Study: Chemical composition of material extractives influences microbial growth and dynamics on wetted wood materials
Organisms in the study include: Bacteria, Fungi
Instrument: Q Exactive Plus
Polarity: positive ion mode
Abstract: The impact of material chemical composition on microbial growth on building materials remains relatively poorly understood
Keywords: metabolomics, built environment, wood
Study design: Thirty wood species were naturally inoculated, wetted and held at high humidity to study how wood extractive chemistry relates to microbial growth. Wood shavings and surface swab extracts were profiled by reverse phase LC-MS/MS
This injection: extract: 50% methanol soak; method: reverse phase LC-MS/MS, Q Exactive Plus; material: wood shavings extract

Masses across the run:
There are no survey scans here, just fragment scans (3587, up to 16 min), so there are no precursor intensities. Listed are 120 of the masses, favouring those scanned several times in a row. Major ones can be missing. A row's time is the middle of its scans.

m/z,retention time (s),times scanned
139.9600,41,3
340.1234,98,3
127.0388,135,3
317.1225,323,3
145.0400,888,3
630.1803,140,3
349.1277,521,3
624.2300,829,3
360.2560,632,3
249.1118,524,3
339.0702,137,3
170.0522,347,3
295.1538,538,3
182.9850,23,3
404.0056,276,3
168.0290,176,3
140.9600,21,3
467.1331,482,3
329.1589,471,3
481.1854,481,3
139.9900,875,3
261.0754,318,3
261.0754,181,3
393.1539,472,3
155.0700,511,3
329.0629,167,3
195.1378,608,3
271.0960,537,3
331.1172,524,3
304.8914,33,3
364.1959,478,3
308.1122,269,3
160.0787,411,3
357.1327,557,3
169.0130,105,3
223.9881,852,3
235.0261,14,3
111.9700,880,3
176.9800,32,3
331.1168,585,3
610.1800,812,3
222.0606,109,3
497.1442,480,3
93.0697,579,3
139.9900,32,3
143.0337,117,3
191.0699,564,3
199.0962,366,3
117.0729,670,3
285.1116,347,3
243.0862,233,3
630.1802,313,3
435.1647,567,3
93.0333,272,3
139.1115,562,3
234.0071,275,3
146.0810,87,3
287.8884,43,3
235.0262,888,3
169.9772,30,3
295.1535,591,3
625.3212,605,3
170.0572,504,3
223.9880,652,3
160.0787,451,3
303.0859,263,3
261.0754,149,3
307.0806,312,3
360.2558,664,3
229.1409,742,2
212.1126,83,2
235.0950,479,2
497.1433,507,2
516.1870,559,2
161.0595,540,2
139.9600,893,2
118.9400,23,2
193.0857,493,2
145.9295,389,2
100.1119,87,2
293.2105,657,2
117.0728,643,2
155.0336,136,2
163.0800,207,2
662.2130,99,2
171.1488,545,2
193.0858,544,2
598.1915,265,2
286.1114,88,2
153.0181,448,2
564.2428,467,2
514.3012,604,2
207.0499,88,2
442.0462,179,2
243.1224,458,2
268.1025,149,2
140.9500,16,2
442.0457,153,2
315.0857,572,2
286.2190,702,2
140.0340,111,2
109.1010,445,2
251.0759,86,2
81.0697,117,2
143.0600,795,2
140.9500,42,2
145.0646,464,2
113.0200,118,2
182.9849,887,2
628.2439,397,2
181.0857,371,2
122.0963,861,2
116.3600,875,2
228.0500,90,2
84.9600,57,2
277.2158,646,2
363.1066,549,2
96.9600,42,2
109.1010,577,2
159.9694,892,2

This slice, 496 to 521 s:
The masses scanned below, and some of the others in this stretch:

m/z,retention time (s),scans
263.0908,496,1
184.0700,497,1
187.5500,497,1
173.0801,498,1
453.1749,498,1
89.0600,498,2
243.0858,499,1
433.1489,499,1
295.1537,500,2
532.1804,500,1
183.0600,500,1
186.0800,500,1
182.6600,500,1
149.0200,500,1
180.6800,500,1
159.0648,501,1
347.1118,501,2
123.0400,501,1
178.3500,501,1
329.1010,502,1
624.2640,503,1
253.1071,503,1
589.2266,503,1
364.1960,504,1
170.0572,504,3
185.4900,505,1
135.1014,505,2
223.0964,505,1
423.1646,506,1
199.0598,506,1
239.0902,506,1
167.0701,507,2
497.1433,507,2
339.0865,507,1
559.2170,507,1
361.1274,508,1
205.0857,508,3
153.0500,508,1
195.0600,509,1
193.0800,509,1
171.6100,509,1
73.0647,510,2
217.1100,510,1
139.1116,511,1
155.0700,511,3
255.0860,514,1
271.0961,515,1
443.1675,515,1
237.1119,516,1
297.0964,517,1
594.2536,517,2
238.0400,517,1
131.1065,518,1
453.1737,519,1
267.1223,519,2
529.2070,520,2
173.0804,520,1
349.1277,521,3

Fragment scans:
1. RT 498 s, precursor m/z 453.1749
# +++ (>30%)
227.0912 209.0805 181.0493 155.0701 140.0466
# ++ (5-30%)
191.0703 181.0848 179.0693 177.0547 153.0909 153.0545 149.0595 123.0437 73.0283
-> The ion is C22H29O10+. Estimated probability 1.00. Class: Organooxygen compounds.
Peak formulas, by exact mass:
  m/z 227.0912 C11H15O5+
  m/z 209.0805 C11H13O4+
  m/z 191.0703 C11H11O3+
  m/z 181.0848 C10H13O3+
  m/z 181.0493 C9H9O4+
  m/z 179.0693 C10H11O3+
  m/z 177.0547 C10H9O3+
  m/z 155.0701 C8H11O3+
  m/z 153.0909 C9H13O2+
  m/z 153.0545 C8H9O3+
  m/z 149.0595 C9H9O2+
  m/z 140.0466 C7H8O3+•
  m/z 123.0437 C7H7O2+
  m/z 73.0283 C3H5O2+

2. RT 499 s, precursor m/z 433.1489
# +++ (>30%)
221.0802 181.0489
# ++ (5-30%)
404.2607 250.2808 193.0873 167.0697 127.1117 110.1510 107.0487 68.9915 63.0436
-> Tentative composition C22H25O9+. Estimated probability 0.77.
Peak formulas, by exact mass:
  m/z 221.0802 C12H13O4+
  m/z 181.0489 C9H9O4+
  m/z 167.0697 C9H11O3+
  m/z 127.1117 C8H15O+
  m/z 107.0487 C7H7O+
  m/z 63.0436 C2H7O2+

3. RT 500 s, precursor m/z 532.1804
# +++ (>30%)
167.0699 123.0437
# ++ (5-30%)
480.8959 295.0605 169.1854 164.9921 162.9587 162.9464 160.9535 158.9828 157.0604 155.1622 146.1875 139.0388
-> Tentative composition C26H30NO11+. Estimated probability 0.60.
Peak formulas, by exact mass:
  m/z 295.0605 C17H11O5+
  m/z 167.0699 C9H11O3+
  m/z 139.0388 C7H7O3+
  m/z 123.0437 C7H7O2+

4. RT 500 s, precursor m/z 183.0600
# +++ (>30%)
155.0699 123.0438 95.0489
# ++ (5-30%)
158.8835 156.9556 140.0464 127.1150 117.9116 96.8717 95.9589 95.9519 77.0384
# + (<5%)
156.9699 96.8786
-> By mass alone: 95.0489 C6H7O+, 77.0384 C6H5+.

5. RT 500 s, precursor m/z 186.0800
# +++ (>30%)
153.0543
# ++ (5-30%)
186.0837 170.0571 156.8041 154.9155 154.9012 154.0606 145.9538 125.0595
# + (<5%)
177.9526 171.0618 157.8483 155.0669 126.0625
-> Unassigned.

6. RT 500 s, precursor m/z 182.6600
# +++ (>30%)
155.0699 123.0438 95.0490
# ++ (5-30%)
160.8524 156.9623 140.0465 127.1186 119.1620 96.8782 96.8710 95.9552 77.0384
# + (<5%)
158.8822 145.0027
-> No annotation.

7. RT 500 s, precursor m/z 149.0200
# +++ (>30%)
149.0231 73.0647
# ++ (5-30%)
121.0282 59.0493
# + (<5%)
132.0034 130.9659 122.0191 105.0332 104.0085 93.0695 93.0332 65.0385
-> By mass alone: 65.0385 C5H5+.

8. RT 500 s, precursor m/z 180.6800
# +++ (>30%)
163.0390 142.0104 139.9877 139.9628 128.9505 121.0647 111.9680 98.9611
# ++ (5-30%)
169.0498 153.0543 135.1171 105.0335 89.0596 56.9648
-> No annotation.

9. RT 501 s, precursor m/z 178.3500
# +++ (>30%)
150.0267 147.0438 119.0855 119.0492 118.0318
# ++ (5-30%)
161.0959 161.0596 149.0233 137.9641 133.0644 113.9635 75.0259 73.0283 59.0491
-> No annotation.

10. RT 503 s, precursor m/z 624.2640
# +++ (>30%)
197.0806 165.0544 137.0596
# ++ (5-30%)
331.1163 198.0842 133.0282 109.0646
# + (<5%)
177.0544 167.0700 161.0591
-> C30H42NO13+; most likely C30H38O13 as [M+NH4]+. No structure assigned. Estimated probability 0.99. Class: Dibenzylbutane lignans.
Peak formulas, by exact mass:
  m/z 331.1163 C18H19O6+
  m/z 197.0806 C10H13O4+
  m/z 177.0544 C10H9O3+
  m/z 167.0700 C9H11O3+
  m/z 165.0544 C9H9O3+
  m/z 137.0596 C8H9O2+
  m/z 133.0282 C8H5O2+
  m/z 109.0646 C7H9O+

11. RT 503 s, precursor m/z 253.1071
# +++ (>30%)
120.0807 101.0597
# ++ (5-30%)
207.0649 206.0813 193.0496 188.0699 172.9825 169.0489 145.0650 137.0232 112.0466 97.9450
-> By mass alone: 120.0807 C8H10N+, 101.0597 C5H9O2+. Possible markers: 120.0807 (phenylalanine immonium).

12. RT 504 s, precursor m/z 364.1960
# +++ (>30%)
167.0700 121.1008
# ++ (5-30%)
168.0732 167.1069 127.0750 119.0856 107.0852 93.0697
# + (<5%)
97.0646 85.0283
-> C16H30NO8+; most likely C16H26O8 as [M+NH4]+. No structure assigned. Estimated probability 0.79.
Peak formulas, by exact mass:
  m/z 167.1069 C10H15O2+
  m/z 167.0700 C9H11O3+
  m/z 127.0750 C7H11O2+
  m/z 121.1008 C9H13+
  m/z 119.0856 C9H11+
  m/z 107.0852 C8H11+
  m/z 93.0697 C7H9+

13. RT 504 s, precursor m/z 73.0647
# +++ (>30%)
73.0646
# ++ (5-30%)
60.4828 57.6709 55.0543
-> The ion is C4H9O+. A better scan would help confirm this.

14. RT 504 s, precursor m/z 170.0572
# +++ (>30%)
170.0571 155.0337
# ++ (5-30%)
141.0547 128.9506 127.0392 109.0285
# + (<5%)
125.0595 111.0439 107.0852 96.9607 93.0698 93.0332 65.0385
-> By mass alone: 155.0337 C7H7O4+, 141.0547 C7H9O3+, 127.0392 C6H7O3+, 125.0595 C7H9O2+, 111.0439 C6H7O2+, 109.0285 C6H5O2+, 93.0698 C7H9+, 93.0332 C6H5O+, 65.0385 C5H5+.

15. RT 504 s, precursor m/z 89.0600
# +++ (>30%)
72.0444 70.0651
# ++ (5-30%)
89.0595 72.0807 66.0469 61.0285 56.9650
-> Precursor loses C2H4 to 61.0285. By mass alone: 61.0285 C2H5O2+.

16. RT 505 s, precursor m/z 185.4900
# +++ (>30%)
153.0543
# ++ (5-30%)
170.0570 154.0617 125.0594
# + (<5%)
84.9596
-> No confident match or formula.

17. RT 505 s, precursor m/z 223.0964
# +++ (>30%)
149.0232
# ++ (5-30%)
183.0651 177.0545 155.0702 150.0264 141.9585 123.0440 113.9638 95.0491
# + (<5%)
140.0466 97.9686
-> C12H15O4+; most likely C12H14O4 as [M+H]+. No structure assigned. Estimated probability 0.99.
Peak formulas, by exact mass:
  m/z 183.0651 C9H11O4+ loss of C3H4
  m/z 177.0545 C10H9O3+ loss of C2H6O
  m/z 155.0702 C8H11O3+ loss of C4H4O
  m/z 149.0232 C8H5O3+ loss of C4H10O
  m/z 123.0440 C7H7O2+
  m/z 95.0491 C6H7O+
Possible structures for C12H14O4 [M+H]+ (probability):
  0.36 Diethyl phthalate, CCOC(=O)c1ccccc1C(=O)OCC
  0.64 something else

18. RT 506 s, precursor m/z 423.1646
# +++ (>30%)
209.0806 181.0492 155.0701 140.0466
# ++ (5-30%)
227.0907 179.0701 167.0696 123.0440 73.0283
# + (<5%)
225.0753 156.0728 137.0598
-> C21H27O9+; most likely C21H26O9 as [M+H]+. No structure assigned. Estimated probability 0.85.
Peak formulas, by exact mass:
  m/z 227.0907 C11H15O5+
  m/z 225.0753 C11H13O5+
  m/z 209.0806 C11H13O4+
  m/z 181.0492 C9H9O4+
  m/z 179.0701 C10H11O3+
  m/z 167.0696 C9H11O3+
  m/z 155.0701 C8H11O3+
  m/z 140.0466 C7H8O3+•
  m/z 137.0598 C8H9O2+
  m/z 123.0440 C7H7O2+
  m/z 73.0283 C3H5O2+
Possible structures for C21H26O9 [M+H]+ (probability):
  0.34 COc1cc(C(O)C(CO)Oc2c(OC)cc(C(=O)CCO)cc2OC)ccc1O
  0.66 something else

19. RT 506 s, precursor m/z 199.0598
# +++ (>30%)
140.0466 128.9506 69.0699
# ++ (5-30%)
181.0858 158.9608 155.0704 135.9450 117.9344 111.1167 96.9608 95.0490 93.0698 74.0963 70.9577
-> C9H11O5+; most likely C9H10O5 as [M+H]+. No structure assigned. Much of the strong signal is not assigned to this ion.

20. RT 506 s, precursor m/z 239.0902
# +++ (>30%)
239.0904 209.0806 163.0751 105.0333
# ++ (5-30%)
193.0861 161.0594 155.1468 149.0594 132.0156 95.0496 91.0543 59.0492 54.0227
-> Tentative composition C12H15O5+. Estimated probability 0.67.
Peak formulas, by exact mass:
  m/z 239.0904 precursor
  m/z 209.0806 C11H13O4+ loss of CH2O
  m/z 193.0861 C11H13O3+ loss of CH2O2
  m/z 163.0751 C10H11O2+ loss of C2H4O3
  m/z 161.0594 C10H9O2+ loss of C2H6O3
  m/z 149.0594 C9H9O2+ loss of C3H6O3
  m/z 105.0333 C7H5O+
  m/z 95.0496 C6H7O+
  m/z 91.0543 C7H7+
  m/z 59.0492 C3H7O+

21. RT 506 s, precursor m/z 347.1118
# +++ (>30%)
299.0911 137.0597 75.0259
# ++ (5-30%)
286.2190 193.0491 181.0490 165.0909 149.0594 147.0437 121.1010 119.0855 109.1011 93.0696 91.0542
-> C18H19O7+; most likely C18H18O7 as [M+H]+. No structure assigned. Estimated probability 0.76.
Peak formulas, by exact mass:
  m/z 299.0911 C17H15O5+ loss of CH4O2
  m/z 193.0491 C10H9O4+
  m/z 181.0490 C9H9O4+
  m/z 165.0909 C10H13O2+
  m/z 149.0594 C9H9O2+
  m/z 147.0437 C9H7O2+
  m/z 137.0597 C8H9O2+
  m/z 121.1010 C9H13+
  m/z 119.0855 C9H11+
  m/z 109.1011 C8H13+
  m/z 93.0696 C7H9+
  m/z 91.0542 C7H7+

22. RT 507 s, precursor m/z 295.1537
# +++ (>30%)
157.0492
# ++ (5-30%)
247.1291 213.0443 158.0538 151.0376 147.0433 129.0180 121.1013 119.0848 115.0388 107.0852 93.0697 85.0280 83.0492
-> C16H23O5+; most likely C16H22O5 as [M+H]+. No structure assigned. Estimated probability 0.85.
Peak formulas, by exact mass:
  m/z 157.0492 C7H9O4+
  m/z 147.0433 C9H7O2+
  m/z 129.0180 C5H5O4+
  m/z 121.1013 C9H13+
  m/z 119.0848 C9H11+
  m/z 115.0388 C5H7O3+
  m/z 107.0852 C8H11+
  m/z 93.0697 C7H9+
  m/z 85.0280 C4H5O2+
  m/z 83.0492 C5H7O+

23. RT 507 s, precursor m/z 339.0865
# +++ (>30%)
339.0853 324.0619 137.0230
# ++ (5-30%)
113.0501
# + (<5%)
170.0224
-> Tentative composition C19H15O6+. Estimated probability 0.79.
Peak formulas, by exact mass:
  m/z 339.0853 precursor
  m/z 324.0619 C18H12O6+•
  m/z 137.0230 C7H5O3+

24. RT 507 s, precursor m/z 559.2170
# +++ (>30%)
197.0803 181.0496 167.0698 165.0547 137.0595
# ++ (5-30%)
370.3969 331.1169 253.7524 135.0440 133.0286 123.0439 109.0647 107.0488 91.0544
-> The ion is C29H35O11+. Estimated probability 0.98.
Peak formulas, by exact mass:
  m/z 331.1169 C18H19O6+
  m/z 197.0803 C10H13O4+
  m/z 181.0496 C9H9O4+
  m/z 167.0698 C9H11O3+
  m/z 165.0547 C9H9O3+
  m/z 137.0595 C8H9O2+
  m/z 135.0440 C8H7O2+
  m/z 133.0286 C8H5O2+
  m/z 123.0439 C7H7O2+
  m/z 109.0647 C7H9O+
  m/z 107.0488 C7H7O+
  m/z 91.0544 C7H7+

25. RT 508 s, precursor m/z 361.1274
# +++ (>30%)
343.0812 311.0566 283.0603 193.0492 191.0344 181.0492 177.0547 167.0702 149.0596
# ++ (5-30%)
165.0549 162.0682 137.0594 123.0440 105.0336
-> Tentative composition C19H21O7+. Estimated probability 0.82.
Peak formulas, by exact mass:
  m/z 283.0603 C16H11O5+
  m/z 193.0492 C10H9O4+
  m/z 191.0344 C10H7O4+
  m/z 181.0492 C9H9O4+
  m/z 177.0547 C10H9O3+
  m/z 167.0702 C9H11O3+
  m/z 165.0549 C9H9O3+
  m/z 162.0682 C10H10O2+•
  m/z 149.0596 C9H9O2+
  m/z 137.0594 C8H9O2+
  m/z 123.0440 C7H7O2+
  m/z 105.0336 C7H5O+

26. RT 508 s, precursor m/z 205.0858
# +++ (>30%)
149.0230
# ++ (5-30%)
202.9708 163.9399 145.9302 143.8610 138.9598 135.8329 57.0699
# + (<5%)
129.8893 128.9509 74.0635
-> The ion is C12H13O3+. Estimated probability 0.99.
Peak formulas, by exact mass:
  m/z 149.0230 C8H5O3+ loss of C4H8
  m/z 57.0699 C4H9+

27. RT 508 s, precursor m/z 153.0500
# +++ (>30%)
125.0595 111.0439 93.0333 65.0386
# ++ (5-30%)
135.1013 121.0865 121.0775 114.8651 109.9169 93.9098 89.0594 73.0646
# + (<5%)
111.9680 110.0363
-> By mass alone: 89.0594 C4H9O2+, 65.0386 C5H5+.

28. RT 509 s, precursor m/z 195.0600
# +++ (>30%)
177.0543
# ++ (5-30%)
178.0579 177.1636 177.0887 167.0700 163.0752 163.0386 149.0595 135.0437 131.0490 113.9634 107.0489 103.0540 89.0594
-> By mass alone: 107.0489 C7H7O+, 103.0540 C8H7+.

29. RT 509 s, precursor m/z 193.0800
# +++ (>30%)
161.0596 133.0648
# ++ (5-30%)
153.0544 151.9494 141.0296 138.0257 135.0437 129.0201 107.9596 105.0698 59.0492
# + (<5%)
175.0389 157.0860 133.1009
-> By mass alone: 105.0698 C8H9+, 59.0492 C3H7O+.

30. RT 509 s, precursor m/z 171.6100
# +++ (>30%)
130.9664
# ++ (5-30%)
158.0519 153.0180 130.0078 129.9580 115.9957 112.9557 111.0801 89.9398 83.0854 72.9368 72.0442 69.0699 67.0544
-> Unassigned.

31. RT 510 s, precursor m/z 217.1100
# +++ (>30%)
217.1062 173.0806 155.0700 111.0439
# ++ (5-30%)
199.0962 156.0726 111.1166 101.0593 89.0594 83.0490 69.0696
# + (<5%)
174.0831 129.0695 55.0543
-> By mass alone: 111.1166 C8H15+, 83.0490 C5H7O+, 69.0696 C5H9+.

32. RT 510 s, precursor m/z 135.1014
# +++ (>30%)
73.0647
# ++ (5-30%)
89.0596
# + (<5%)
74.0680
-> [M+H]+ of C6H14O3, probably 2-(2-Ethoxyethoxy)ethanol, CCOCCOCCO. Estimated probability 0.80. Class: Organooxygen compounds.
Peak formulas, by exact mass:
  m/z 89.0596 C4H9O2+ loss of C2H6O
  m/z 73.0647 C4H9O+ loss of C2H6O2
Possible structures for C6H14O3 [M+H]+ (probability):
  0.80 2-(2-Ethoxyethoxy)ethanol, CCOCCOCCO
  0.20 something else

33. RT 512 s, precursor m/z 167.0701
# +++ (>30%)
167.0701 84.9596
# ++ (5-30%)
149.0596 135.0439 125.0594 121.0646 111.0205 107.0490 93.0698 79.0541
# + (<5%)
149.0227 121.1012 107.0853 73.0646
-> C9H11O3+; most likely C9H10O3 as [M+H]+. No structure assigned. Estimated probability 0.79.
Peak formulas, by exact mass:
  m/z 167.0701 precursor
  m/z 149.0596 C9H9O2+ loss of H2O
  m/z 135.0439 C8H7O2+ loss of CH4O
  m/z 125.0594 C7H9O2+ loss of C2H2O
  m/z 121.0646 C8H9O+ loss of CH2O2
  m/z 107.0490 C7H7O+ loss of C2H4O2
  m/z 93.0698 C7H9+ loss of C2H2O3
  m/z 79.0541 C6H7+ loss of C3H4O3

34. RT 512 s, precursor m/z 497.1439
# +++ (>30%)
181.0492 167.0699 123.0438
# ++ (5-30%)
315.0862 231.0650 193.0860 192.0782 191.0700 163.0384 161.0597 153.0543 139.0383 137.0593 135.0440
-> Tentative composition C26H25O10+. Estimated probability 0.51.
Peak formulas, by exact mass:
  m/z 315.0862 C17H15O6+
  m/z 231.0650 C13H11O4+
  m/z 193.0860 C11H13O3+
  m/z 192.0782 C11H12O3+•
  m/z 191.0700 C11H11O3+
  m/z 181.0492 C9H9O4+
  m/z 167.0699 C9H11O3+
  m/z 163.0384 C9H7O3+
  m/z 161.0597 C10H9O2+
  m/z 153.0543 C8H9O3+
  m/z 139.0383 C7H7O3+
  m/z 137.0593 C8H9O2+
  m/z 135.0440 C8H7O2+
  m/z 123.0438 C7H7O2+

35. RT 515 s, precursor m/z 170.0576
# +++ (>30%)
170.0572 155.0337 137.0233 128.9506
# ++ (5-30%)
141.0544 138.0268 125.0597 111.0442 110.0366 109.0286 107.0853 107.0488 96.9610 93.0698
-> Precursor loses C2H4O2 to 110.0366. By mass alone: 155.0337 C7H7O4+, 141.0544 C7H9O3+, 125.0597 C7H9O2+, 111.0442 C6H7O2+, 109.0286 C6H5O2+, 107.0488 C7H7O+, 93.0698 C7H9+.

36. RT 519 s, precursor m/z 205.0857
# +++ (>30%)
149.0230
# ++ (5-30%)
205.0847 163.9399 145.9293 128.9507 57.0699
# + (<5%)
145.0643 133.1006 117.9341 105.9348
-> The ion is C12H13O3+. A better scan would help confirm this. Estimated probability 0.96.
Peak formulas, by exact mass:
  m/z 205.0847 precursor
  m/z 149.0230 C8H5O3+ loss of C4H8
  m/z 145.0643 C10H9O+ loss of C2H4O2
  m/z 133.1006 C10H13+ loss of C2O3
  m/z 57.0699 C4H9+
Possible structures for C12H14O4 [M+H-H2O]+ (probability):
  0.06 Monobutyl phthalate, CCCCOC(=O)c1ccccc1C(=O)O
  0.04 Diethyl phthalate, CCOC(=O)c1ccccc1C(=O)OCC
  0.90 something else

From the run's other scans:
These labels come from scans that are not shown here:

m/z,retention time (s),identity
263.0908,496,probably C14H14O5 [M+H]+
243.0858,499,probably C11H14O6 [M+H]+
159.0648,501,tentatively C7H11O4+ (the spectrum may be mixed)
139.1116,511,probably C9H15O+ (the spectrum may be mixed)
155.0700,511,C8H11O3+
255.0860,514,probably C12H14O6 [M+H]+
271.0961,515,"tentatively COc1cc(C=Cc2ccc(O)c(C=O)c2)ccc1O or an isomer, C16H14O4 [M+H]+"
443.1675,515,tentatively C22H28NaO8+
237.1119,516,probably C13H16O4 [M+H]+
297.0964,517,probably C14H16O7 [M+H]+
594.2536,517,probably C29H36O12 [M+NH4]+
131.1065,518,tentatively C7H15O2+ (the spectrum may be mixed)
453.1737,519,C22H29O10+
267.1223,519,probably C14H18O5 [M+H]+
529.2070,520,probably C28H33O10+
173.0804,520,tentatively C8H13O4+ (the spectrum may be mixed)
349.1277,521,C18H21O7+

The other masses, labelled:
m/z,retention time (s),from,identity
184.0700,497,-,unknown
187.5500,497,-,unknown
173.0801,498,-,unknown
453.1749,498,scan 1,C22H29O10+
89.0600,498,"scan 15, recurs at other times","unknown (perhaps background, or a peak's tail)"
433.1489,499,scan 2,tentatively C22H25O9+
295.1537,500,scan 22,probably C16H22O5 [M+H]+
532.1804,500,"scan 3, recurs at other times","tentatively C26H30NO11+ (perhaps background, or a peak's tail)"
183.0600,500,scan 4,unknown
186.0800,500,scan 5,unknown
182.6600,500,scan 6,unknown
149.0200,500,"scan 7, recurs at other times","unknown (perhaps background, or a peak's tail)"
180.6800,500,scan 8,unknown
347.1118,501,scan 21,probably C18H18O7 [M+H]+
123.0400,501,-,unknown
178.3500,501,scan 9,unknown
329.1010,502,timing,probably [M+H-H2O]+ of the molecule that gives 347.1118 (C18H18O7)
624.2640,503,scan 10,probably C30H38O13 [M+NH4]+
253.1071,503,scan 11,unknown
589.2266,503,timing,probably [M+H-H2O]+ of the molecule that gives 624.2640 (C30H38O13)
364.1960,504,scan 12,probably C16H26O8 [M+NH4]+
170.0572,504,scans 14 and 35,unknown
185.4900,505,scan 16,unknown
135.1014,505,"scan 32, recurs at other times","likely 2-(2-Ethoxyethoxy)ethanol, C6H14O3 [M+H]+, usually a lab contaminant (perhaps background, or a peak's tail)"
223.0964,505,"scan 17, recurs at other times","probably C12H14O4 [M+H]+ (perhaps background, or a peak's tail)"
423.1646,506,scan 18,probably C21H26O9 [M+H]+
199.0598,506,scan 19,probably C9H10O5 [M+H]+ (the spectrum may be mixed)
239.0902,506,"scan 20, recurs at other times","tentatively C12H15O5+ (perhaps background, or a peak's tail)"
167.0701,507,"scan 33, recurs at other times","probably C9H10O3 [M+H]+ (perhaps background, or a peak's tail)"
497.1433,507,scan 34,tentatively C26H25O10+
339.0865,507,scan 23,tentatively C19H15O6+
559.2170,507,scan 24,C29H35O11+
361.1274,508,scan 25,tentatively C19H21O7+
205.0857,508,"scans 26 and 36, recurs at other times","C12H13O3+ (perhaps background, or a peak's tail)"
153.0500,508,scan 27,unknown
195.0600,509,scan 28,unknown
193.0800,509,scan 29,unknown
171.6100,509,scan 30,unknown
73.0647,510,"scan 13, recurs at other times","probably C4H9O+ (perhaps background, or a peak's tail)"
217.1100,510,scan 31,unknown
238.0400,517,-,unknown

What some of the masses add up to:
- At 501 s, 2 masses probably come from one molecule, C18H18O7: 347.1118 [M+H]+ and 329.1010 [M+H-H2O]+.
- At 503 s, 2 masses probably come from one molecule, C30H38O13: 624.2640 [M+NH4]+ and 589.2266 [M+H-H2O]+.